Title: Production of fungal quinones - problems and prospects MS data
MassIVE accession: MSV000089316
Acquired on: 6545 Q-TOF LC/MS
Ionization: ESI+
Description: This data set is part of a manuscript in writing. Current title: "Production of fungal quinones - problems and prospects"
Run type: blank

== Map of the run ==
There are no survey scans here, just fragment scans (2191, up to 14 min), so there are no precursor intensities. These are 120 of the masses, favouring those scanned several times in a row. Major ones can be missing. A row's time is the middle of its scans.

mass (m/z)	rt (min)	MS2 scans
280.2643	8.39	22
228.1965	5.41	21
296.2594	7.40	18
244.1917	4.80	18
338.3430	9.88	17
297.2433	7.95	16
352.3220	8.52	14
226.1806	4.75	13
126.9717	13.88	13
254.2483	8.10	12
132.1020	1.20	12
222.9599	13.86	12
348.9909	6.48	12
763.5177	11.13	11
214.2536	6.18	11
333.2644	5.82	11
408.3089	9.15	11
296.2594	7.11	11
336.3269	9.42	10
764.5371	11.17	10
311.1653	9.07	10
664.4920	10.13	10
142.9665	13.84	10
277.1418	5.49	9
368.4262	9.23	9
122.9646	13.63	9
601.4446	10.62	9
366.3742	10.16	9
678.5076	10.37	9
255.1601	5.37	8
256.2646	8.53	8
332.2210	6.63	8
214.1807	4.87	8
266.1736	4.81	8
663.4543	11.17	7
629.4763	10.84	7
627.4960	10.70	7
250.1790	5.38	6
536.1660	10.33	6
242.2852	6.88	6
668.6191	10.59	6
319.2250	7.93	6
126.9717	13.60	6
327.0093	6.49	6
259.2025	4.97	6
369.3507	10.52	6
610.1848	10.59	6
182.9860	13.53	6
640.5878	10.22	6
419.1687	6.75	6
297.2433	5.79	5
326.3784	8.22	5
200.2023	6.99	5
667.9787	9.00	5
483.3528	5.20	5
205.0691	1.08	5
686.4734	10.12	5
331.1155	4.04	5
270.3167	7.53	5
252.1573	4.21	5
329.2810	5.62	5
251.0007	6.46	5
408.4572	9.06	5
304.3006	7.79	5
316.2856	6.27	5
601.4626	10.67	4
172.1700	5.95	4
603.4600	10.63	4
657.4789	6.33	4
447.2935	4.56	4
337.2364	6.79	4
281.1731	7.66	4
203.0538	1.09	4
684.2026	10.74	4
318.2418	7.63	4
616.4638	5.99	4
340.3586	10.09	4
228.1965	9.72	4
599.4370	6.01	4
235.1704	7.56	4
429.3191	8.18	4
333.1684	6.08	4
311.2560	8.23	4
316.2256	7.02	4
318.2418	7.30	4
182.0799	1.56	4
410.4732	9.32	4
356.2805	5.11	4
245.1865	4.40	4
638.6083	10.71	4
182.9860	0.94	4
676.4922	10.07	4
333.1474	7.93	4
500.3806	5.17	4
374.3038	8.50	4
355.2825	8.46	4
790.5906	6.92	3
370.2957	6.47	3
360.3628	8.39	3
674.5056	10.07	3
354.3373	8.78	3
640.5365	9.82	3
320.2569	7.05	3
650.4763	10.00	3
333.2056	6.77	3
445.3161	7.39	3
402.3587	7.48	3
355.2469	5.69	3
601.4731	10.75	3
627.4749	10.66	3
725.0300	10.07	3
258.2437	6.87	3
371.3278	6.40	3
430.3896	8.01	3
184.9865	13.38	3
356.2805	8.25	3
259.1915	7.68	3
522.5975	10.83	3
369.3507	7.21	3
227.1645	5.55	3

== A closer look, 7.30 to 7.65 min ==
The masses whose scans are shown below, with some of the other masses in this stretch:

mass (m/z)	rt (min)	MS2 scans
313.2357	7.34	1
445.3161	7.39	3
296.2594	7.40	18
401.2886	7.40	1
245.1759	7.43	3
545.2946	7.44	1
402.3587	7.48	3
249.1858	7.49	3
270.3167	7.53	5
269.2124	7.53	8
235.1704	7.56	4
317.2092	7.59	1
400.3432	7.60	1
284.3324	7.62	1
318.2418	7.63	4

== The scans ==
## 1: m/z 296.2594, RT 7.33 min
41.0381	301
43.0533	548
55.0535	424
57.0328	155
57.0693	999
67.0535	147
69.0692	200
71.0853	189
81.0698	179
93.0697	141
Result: Composition C18H34NO2+; not identified further.
Peaks:
  41.0381 C3H5+
  43.0533 C3H7+
  55.0535 C4H7+
  57.0328 C3H5O+
  57.0693 C4H9+
  67.0535 C5H7+
  69.0692 C5H9+
  71.0853 C5H11+
  81.0698 C6H9+
  93.0697 C7H9+

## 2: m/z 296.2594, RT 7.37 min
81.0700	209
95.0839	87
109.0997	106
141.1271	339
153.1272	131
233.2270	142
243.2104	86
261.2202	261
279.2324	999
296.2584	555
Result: Composition C18H34NO2+; not identified further.

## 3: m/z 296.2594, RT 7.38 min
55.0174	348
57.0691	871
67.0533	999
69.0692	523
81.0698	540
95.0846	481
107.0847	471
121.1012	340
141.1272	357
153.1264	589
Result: Composition C18H34NO2+; not identified further.
Peaks:
  55.0174 C3H3O+
  57.0691 C4H9+
  67.0533 C5H7+
  69.0692 C5H9+
  81.0698 C6H9+
  95.0846 C7H11+
  107.0847 C8H11+
  121.1012 C9H13+
  141.1272 C9H17O+
  153.1264 C10H17O+

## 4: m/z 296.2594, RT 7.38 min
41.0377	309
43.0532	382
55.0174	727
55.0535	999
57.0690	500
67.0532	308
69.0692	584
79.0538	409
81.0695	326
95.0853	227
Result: Composition C18H34NO2+; not identified further.
Peaks:
  41.0377 C3H5+
  43.0532 C3H7+
  55.0174 C3H3O+
  55.0535 C4H7+
  57.0690 C4H9+
  67.0532 C5H7+
  69.0692 C5H9+
  79.0538 C6H7+
  81.0695 C6H9+
  95.0853 C7H11+

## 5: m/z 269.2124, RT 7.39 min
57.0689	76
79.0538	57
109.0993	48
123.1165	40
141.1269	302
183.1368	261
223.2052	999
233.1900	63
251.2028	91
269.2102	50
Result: Ion C16H29O3+, likely [M+H]+ of C16H28O3; structure open.
Peaks:
  57.0689 C4H9+
  79.0538 C6H7+
  123.1165 C9H15+
  141.1269 C9H17O+
  183.1368 C11H19O2+ loss of C5H10O
  223.2052 C15H27O+ loss of CH2O2
  233.1900 C16H25O+ loss of 2 H2O
  269.2102 C16H29O3+ (precursor)

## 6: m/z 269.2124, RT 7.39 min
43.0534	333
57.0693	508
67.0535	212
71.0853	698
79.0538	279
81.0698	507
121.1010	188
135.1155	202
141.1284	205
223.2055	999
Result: Composition C16H29O3+; not identified further.
Peaks:
  43.0534 C3H7+
  57.0693 C4H9+
  67.0535 C5H7+
  71.0853 C5H11+
  79.0538 C6H7+
  81.0698 C6H9+
  121.1010 C9H13+
  135.1155 C10H15+
  223.2055 C15H27O+ loss of CH2O2

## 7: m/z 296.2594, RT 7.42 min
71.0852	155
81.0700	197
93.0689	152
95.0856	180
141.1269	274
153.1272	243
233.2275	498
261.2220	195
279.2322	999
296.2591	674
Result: Composition C18H34NO2+; not identified further.
Peaks:
  71.0852 C5H11+
  81.0700 C6H9+
  93.0689 C7H9+
  95.0856 C7H11+
  141.1269 C9H17O+
  153.1272 C10H17O+
  279.2322 C18H31O2+ loss of NH3
  296.2591 C18H34NO2+ (precursor)

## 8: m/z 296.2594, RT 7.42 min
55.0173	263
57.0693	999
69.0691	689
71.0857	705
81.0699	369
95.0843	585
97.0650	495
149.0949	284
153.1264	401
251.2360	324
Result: Composition C18H34NO2+; not identified further.
Peaks:
  55.0173 C3H3O+
  57.0693 C4H9+
  69.0691 C5H9+
  71.0857 C5H11+
  81.0699 C6H9+
  95.0843 C7H11+
  97.0650 C6H9O+
  149.0949 C10H13O+
  153.1264 C10H17O+
  251.2360 C17H31O+ loss of CH3NO

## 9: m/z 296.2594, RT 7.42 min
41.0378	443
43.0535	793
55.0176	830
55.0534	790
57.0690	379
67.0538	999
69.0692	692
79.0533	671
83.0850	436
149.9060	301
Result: Composition C18H34NO2+; not identified further.
Peaks:
  41.0378 C3H5+
  43.0535 C3H7+
  55.0176 C3H3O+
  55.0534 C4H7+
  57.0690 C4H9+
  67.0538 C5H7+
  69.0692 C5H9+
  79.0533 C6H7+
  83.0850 C6H11+

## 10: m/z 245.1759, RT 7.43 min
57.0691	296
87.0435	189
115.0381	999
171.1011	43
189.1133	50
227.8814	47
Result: Ion C13H25O4+, likely [M+H]+ of C13H24O4; structure open.
Peaks:
  57.0691 C4H9+
  87.0435 C4H7O2+
  115.0381 C5H7O3+
  171.1011 C9H15O3+ loss of C4H10O
Chance of each structure for C13H24O4 [M+H]+:
  dibutyl pentanedioate, CCCCOC(=O)CCCC(=O)OCCCC: 13%
  bis(2-methylpropyl) pentanedioate, CC(C)COC(=O)CCCC(=O)OCC(C)C: 4%
  not listed: 83%

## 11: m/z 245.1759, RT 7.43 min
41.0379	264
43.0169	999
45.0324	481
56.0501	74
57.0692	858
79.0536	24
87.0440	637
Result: Ion C13H25O4+, likely [M+H]+ of C13H24O4; structure open.
Peaks:
  41.0379 C3H5+
  43.0169 C2H3O+
  45.0324 C2H5O+
  57.0692 C4H9+
  87.0440 C4H7O2+

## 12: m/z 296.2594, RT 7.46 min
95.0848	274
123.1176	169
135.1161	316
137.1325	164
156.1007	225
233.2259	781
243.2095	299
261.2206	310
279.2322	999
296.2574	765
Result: Composition C18H34NO2+; not identified further.
Peaks:
  95.0848 C7H11+
  135.1161 C10H15+
  137.1325 C10H17+
  156.1007 C8H14NO2+
  233.2259 C17H29+ loss of CH5NO2
  243.2095 C18H27+ loss of 2 H2O + NH3
  261.2206 C18H29O+ loss of H2O + NH3
  279.2322 C18H31O2+ loss of NH3
  296.2574 C18H34NO2+ (precursor)

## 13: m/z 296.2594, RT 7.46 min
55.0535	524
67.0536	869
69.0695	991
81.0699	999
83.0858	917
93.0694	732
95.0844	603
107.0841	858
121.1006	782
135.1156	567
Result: Composition C18H34NO2+; not identified further.
Peaks:
  55.0535 C4H7+
  67.0536 C5H7+
  69.0695 C5H9+
  81.0699 C6H9+
  83.0858 C6H11+
  93.0694 C7H9+
  95.0844 C7H11+
  121.1006 C9H13+
  135.1156 C10H15+

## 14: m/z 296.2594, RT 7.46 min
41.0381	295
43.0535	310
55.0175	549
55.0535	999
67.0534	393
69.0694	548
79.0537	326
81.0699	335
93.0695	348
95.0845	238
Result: Composition C18H34NO2+; not identified further.
Peaks:
  41.0381 C3H5+
  43.0535 C3H7+
  55.0175 C3H3O+
  55.0535 C4H7+
  67.0534 C5H7+
  69.0694 C5H9+
  79.0537 C6H7+
  81.0699 C6H9+
  93.0695 C7H9+
  95.0845 C7H11+

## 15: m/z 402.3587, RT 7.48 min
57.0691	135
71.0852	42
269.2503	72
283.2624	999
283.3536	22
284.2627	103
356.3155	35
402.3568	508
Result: Composition C23H48NO4+; not identified further.
Peaks:
  57.0691 C4H9+
  71.0852 C5H11+
  283.2624 C18H35O2+
  402.3568 C23H48NO4+ (precursor)
Chance of each structure for C23H48NO4 [M]+:
  2-hexadecanoyloxyethyl-bis(2-hydroxyethyl)-methylazanium, CCCCCCCCCCCCCCCC(=O)OCC[N+](C)(CCO)CCO: 37%
  not listed: 63%

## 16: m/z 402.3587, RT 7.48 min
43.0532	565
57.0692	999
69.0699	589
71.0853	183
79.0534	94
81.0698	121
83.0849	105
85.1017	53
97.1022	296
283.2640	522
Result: Composition C23H48NO4+; not identified further. This scan alone may not settle the call.
Peaks:
  43.0532 C3H7+
  57.0692 C4H9+
  69.0699 C5H9+
  71.0853 C5H11+
  79.0534 C6H7+
  81.0698 C6H9+
  83.0849 C6H11+
  85.1017 C6H13+
Chance of each structure for C23H48NO4 [M]+:
  2-hexadecanoyloxyethyl-bis(2-hydroxyethyl)-methylazanium, CCCCCCCCCCCCCCCC(=O)OCC[N+](C)(CCO)CCO: 33%
  not listed: 67%

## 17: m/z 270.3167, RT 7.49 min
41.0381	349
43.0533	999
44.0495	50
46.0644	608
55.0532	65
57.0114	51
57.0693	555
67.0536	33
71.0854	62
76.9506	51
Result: Composition C18H40N+; not identified further.
Peaks:
  41.0381 C3H5+
  43.0533 C3H7+
  44.0495 C2H6N+
  46.0644 C2H8N+
  55.0532 C4H7+
  57.0693 C4H9+
  71.0854 C5H11+

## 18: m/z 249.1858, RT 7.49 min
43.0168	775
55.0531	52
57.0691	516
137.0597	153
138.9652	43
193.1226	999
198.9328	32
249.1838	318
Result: Likely 3',5'-Bis(tert-butyl)-4'-hydroxyacetophenone, CC(=O)c1cc(C(C)(C)C)c(O)c(C(C)(C)C)c1 (C16H24O2, [M+H]+).
Peaks:
  43.0168 C2H3O+
  55.0531 C4H7+
  57.0691 C4H9+
  137.0597 C8H9O2+
  193.1226 C12H17O2+ loss of C4H8
  249.1838 C16H25O2+ (precursor)
Chance of each structure for C16H24O2 [M+H]+:
  3',5'-Bis(tert-butyl)-4'-hydroxyacetophenone, CC(=O)c1cc(C(C)(C)C)c(O)c(C(C)(C)C)c1: 81%
  1-(2,3-ditert-butyl-4-hydroxyphenyl)ethanone, CC(=O)c1ccc(O)c(C(C)(C)C)c1C(C)(C)C: 3%
  not listed: 16%

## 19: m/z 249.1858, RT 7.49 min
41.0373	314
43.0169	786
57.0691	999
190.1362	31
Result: [M+H]+ of C16H24O2; a weak lead is 3',5'-Bis(tert-butyl)-4'-hydroxyacetophenone, CC(=O)c1cc(C(C)(C)C)c(O)c(C(C)(C)C)c1 or something close to it.
Peaks:
  43.0169 C2H3O+
  57.0691 C4H9+
Chance of each structure for C16H24O2 [M+H]+:
  3',5'-Bis(tert-butyl)-4'-hydroxyacetophenone, CC(=O)c1cc(C(C)(C)C)c(O)c(C(C)(C)C)c1: 47%
  not listed: 53%

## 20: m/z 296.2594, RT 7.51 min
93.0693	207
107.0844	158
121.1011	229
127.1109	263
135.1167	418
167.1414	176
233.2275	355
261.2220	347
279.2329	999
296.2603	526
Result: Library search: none. No confident formula. By mass alone: 135.1167 C10H15+, 121.1011 C9H13+, 93.0693 C7H9+.

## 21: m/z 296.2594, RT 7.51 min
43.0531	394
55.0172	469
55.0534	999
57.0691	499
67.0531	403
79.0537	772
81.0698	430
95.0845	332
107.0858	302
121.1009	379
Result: Composition C18H34NO2+; not identified further.
Peaks:
  43.0531 C3H7+
  55.0172 C3H3O+
  55.0534 C4H7+
  57.0691 C4H9+
  67.0531 C5H7+
  79.0537 C6H7+
  81.0698 C6H9+
  95.0845 C7H11+
  107.0858 C8H11+
  121.1009 C9H13+

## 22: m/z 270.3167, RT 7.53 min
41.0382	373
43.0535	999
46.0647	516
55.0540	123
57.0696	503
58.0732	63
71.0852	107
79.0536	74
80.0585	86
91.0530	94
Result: Composition C18H40N+; not identified further. Likely class: Organonitrogen compounds.
Peaks:
  41.0382 C3H5+
  43.0535 C3H7+
  46.0647 C2H8N+
  55.0540 C4H7+
  57.0696 C4H9+
  71.0852 C5H11+

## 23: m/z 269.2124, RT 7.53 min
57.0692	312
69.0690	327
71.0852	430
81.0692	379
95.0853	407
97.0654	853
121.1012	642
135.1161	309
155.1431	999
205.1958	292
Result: Composition C16H29O3+; not identified further.
Peaks:
  57.0692 C4H9+
  69.0690 C5H9+
  71.0852 C5H11+
  81.0692 C6H9+
  95.0853 C7H11+
  97.0654 C6H9O+
  121.1012 C9H13+
  135.1161 C10H15+
  155.1431 C10H19O+

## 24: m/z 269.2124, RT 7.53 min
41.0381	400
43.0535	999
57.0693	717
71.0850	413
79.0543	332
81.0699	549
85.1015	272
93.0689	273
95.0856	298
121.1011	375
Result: Level 3: related to the [M+H]+ ion of Sclareolide, CC1(C)CCCC2(C)C1CCC1(C)OC(=O)CC12, with +H2O (+18.0106 Da). 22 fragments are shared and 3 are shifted. That gives C16H29O3+. The formula is firmer than the structure.
Peaks:
  41.0381 C3H5+
  43.0535 C3H7+
  57.0693 C4H9+
  71.0850 C5H11+
  79.0543 C6H7+
  81.0699 C6H9+
  93.0689 C7H9+
  95.0856 C7H11+
  121.1011 C9H13+

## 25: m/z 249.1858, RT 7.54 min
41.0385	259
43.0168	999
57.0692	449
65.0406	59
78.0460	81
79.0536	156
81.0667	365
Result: Likely 3',5'-Bis(tert-butyl)-4'-hydroxyacetophenone, CC(=O)c1cc(C(C)(C)C)c(O)c(C(C)(C)C)c1 (C16H24O2, [M+H]+). This scan alone may not settle the call.
Peaks:
  41.0385 C3H5+
  43.0168 C2H3O+
  57.0692 C4H9+
  79.0536 C6H7+
Chance of each structure for C16H24O2 [M+H]+:
  3',5'-Bis(tert-butyl)-4'-hydroxyacetophenone, CC(=O)c1cc(C(C)(C)C)c(O)c(C(C)(C)C)c1: 75%
  1-(2,3-ditert-butyl-4-hydroxyphenyl)ethanone, CC(=O)c1ccc(O)c(C(C)(C)C)c1C(C)(C)C: 3%
  not listed: 22%

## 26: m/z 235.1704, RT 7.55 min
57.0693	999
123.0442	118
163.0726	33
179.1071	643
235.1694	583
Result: Likely 3,5-Ditert-butyl-4-hydroxybenzaldehyde, CC(C)(C)c1cc(C=O)cc(C(C)(C)C)c1O (C15H22O2, [M+H]+).
Peaks:
  57.0693 C4H9+
  123.0442 C7H7O2+
  179.1071 C11H15O2+ loss of C4H8
  235.1694 C15H23O2+ (precursor)
Chance of each structure for C15H22O2 [M+H]+:
  3,5-Ditert-butyl-4-hydroxybenzaldehyde, CC(C)(C)c1cc(C=O)cc(C(C)(C)C)c1O: 88%
  3,5-Di-tert-butylsalicylaldehyde, CC(C)(C)c1cc(C=O)c(O)c(C(C)(C)C)c1: 6%
  not listed: 6%

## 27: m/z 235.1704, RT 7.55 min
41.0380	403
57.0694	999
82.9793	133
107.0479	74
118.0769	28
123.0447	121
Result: Ion C15H23O2+, likely [M+H]+ of C15H22O2; structure open.
Peaks:
  41.0380 C3H5+
  57.0694 C4H9+
  107.0479 C7H7O+
Chance of each structure for C15H22O2 [M+H]+:
  3,5-Ditert-butyl-4-hydroxybenzaldehyde, CC(C)(C)c1cc(C=O)cc(C(C)(C)C)c1O: 19%
  3,5-Di-tert-butylsalicylaldehyde, CC(C)(C)c1cc(C=O)c(O)c(C(C)(C)C)c1: 8%
  not listed: 73%

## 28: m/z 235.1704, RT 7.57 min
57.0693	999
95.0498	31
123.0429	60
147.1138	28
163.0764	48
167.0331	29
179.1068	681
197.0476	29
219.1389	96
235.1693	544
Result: Likely 3,5-Ditert-butyl-4-hydroxybenzaldehyde, CC(C)(C)c1cc(C=O)cc(C(C)(C)C)c1O (C15H22O2, [M+H]+).
Peaks:
  57.0693 C4H9+
  123.0429 C7H7O2+
  179.1068 C11H15O2+ loss of C4H8
  235.1693 C15H23O2+ (precursor)
Chance of each structure for C15H22O2 [M+H]+:
  3,5-Ditert-butyl-4-hydroxybenzaldehyde, CC(C)(C)c1cc(C=O)cc(C(C)(C)C)c1O: 87%
  3,5-Di-tert-butylsalicylaldehyde, CC(C)(C)c1cc(C=O)c(O)c(C(C)(C)C)c1: 6%
  not listed: 7%

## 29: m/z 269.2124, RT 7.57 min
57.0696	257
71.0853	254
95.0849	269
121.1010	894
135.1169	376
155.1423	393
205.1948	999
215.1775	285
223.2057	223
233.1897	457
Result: Composition C16H29O3+; not identified further.
Peaks:
  57.0696 C4H9+
  71.0853 C5H11+
  95.0849 C7H11+
  121.1010 C9H13+
  135.1169 C10H15+
  155.1423 C10H19O+
  205.1948 C15H25+ loss of CH2O2 + H2O
  223.2057 C15H27O+ loss of CH2O2
  233.1897 C16H25O+ loss of 2 H2O

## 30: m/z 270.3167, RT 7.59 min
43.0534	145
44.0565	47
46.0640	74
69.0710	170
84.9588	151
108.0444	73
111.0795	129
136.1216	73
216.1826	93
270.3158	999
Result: Composition C18H40N+; not identified further.

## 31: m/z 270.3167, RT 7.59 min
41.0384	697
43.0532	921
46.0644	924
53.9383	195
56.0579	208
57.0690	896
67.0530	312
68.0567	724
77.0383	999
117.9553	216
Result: Composition C18H40N+; not identified further. Likely class: Organonitrogen compounds. This scan alone may not settle the call.
Peaks:
  41.0384 C3H5+
  43.0532 C3H7+
  46.0644 C2H8N+
  57.0690 C4H9+

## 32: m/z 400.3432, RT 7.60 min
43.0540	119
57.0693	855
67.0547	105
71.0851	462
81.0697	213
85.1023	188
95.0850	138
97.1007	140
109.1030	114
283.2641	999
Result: Composition C23H46NO4+; not identified further.
Peaks:
  43.0540 C3H7+
  57.0693 C4H9+
  67.0547 C5H7+
  71.0851 C5H11+
  81.0697 C6H9+
  95.0850 C7H11+
  97.1007 C7H13+

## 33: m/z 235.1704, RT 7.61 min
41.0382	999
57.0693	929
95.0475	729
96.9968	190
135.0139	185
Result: [M+H]+ of C15H22O2; a weak lead is 3,5-Ditert-butyl-4-hydroxybenzaldehyde, CC(C)(C)c1cc(C=O)cc(C(C)(C)C)c1O or something close to it.
Peaks:
  41.0382 C3H5+
  57.0693 C4H9+
Chance of each structure for C15H22O2 [M+H]+:
  3,5-Ditert-butyl-4-hydroxybenzaldehyde, CC(C)(C)c1cc(C=O)cc(C(C)(C)C)c1O: 47%
  3,5-Di-tert-butylsalicylaldehyde, CC(C)(C)c1cc(C=O)c(O)c(C(C)(C)C)c1: 23%
  not listed: 30%

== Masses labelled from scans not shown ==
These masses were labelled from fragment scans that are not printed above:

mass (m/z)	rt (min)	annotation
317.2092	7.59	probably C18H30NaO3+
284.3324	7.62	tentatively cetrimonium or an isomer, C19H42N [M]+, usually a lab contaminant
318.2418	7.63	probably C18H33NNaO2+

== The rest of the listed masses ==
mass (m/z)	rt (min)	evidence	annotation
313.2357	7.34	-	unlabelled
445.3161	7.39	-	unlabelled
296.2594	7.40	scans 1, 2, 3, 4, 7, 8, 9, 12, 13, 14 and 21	C18H34NO2+
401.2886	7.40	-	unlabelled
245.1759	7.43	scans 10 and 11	probably C13H24O4 [M+H]+
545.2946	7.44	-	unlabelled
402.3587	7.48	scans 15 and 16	C23H48NO4+
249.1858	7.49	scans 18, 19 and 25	likely 3',5'-Bis(tert-butyl)-4'-hydroxyacetophenone, C16H24O2 [M+H]+, usually a lab contaminant
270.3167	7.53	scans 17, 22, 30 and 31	C18H40N+
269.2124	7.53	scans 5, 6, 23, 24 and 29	probably C16H28O3 [M+H]+
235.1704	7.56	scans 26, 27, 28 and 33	likely 3,5-Ditert-butyl-4-hydroxybenzaldehyde, C15H22O2 [M+H]+, usually a lab contaminant
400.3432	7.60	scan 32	C23H46NO4+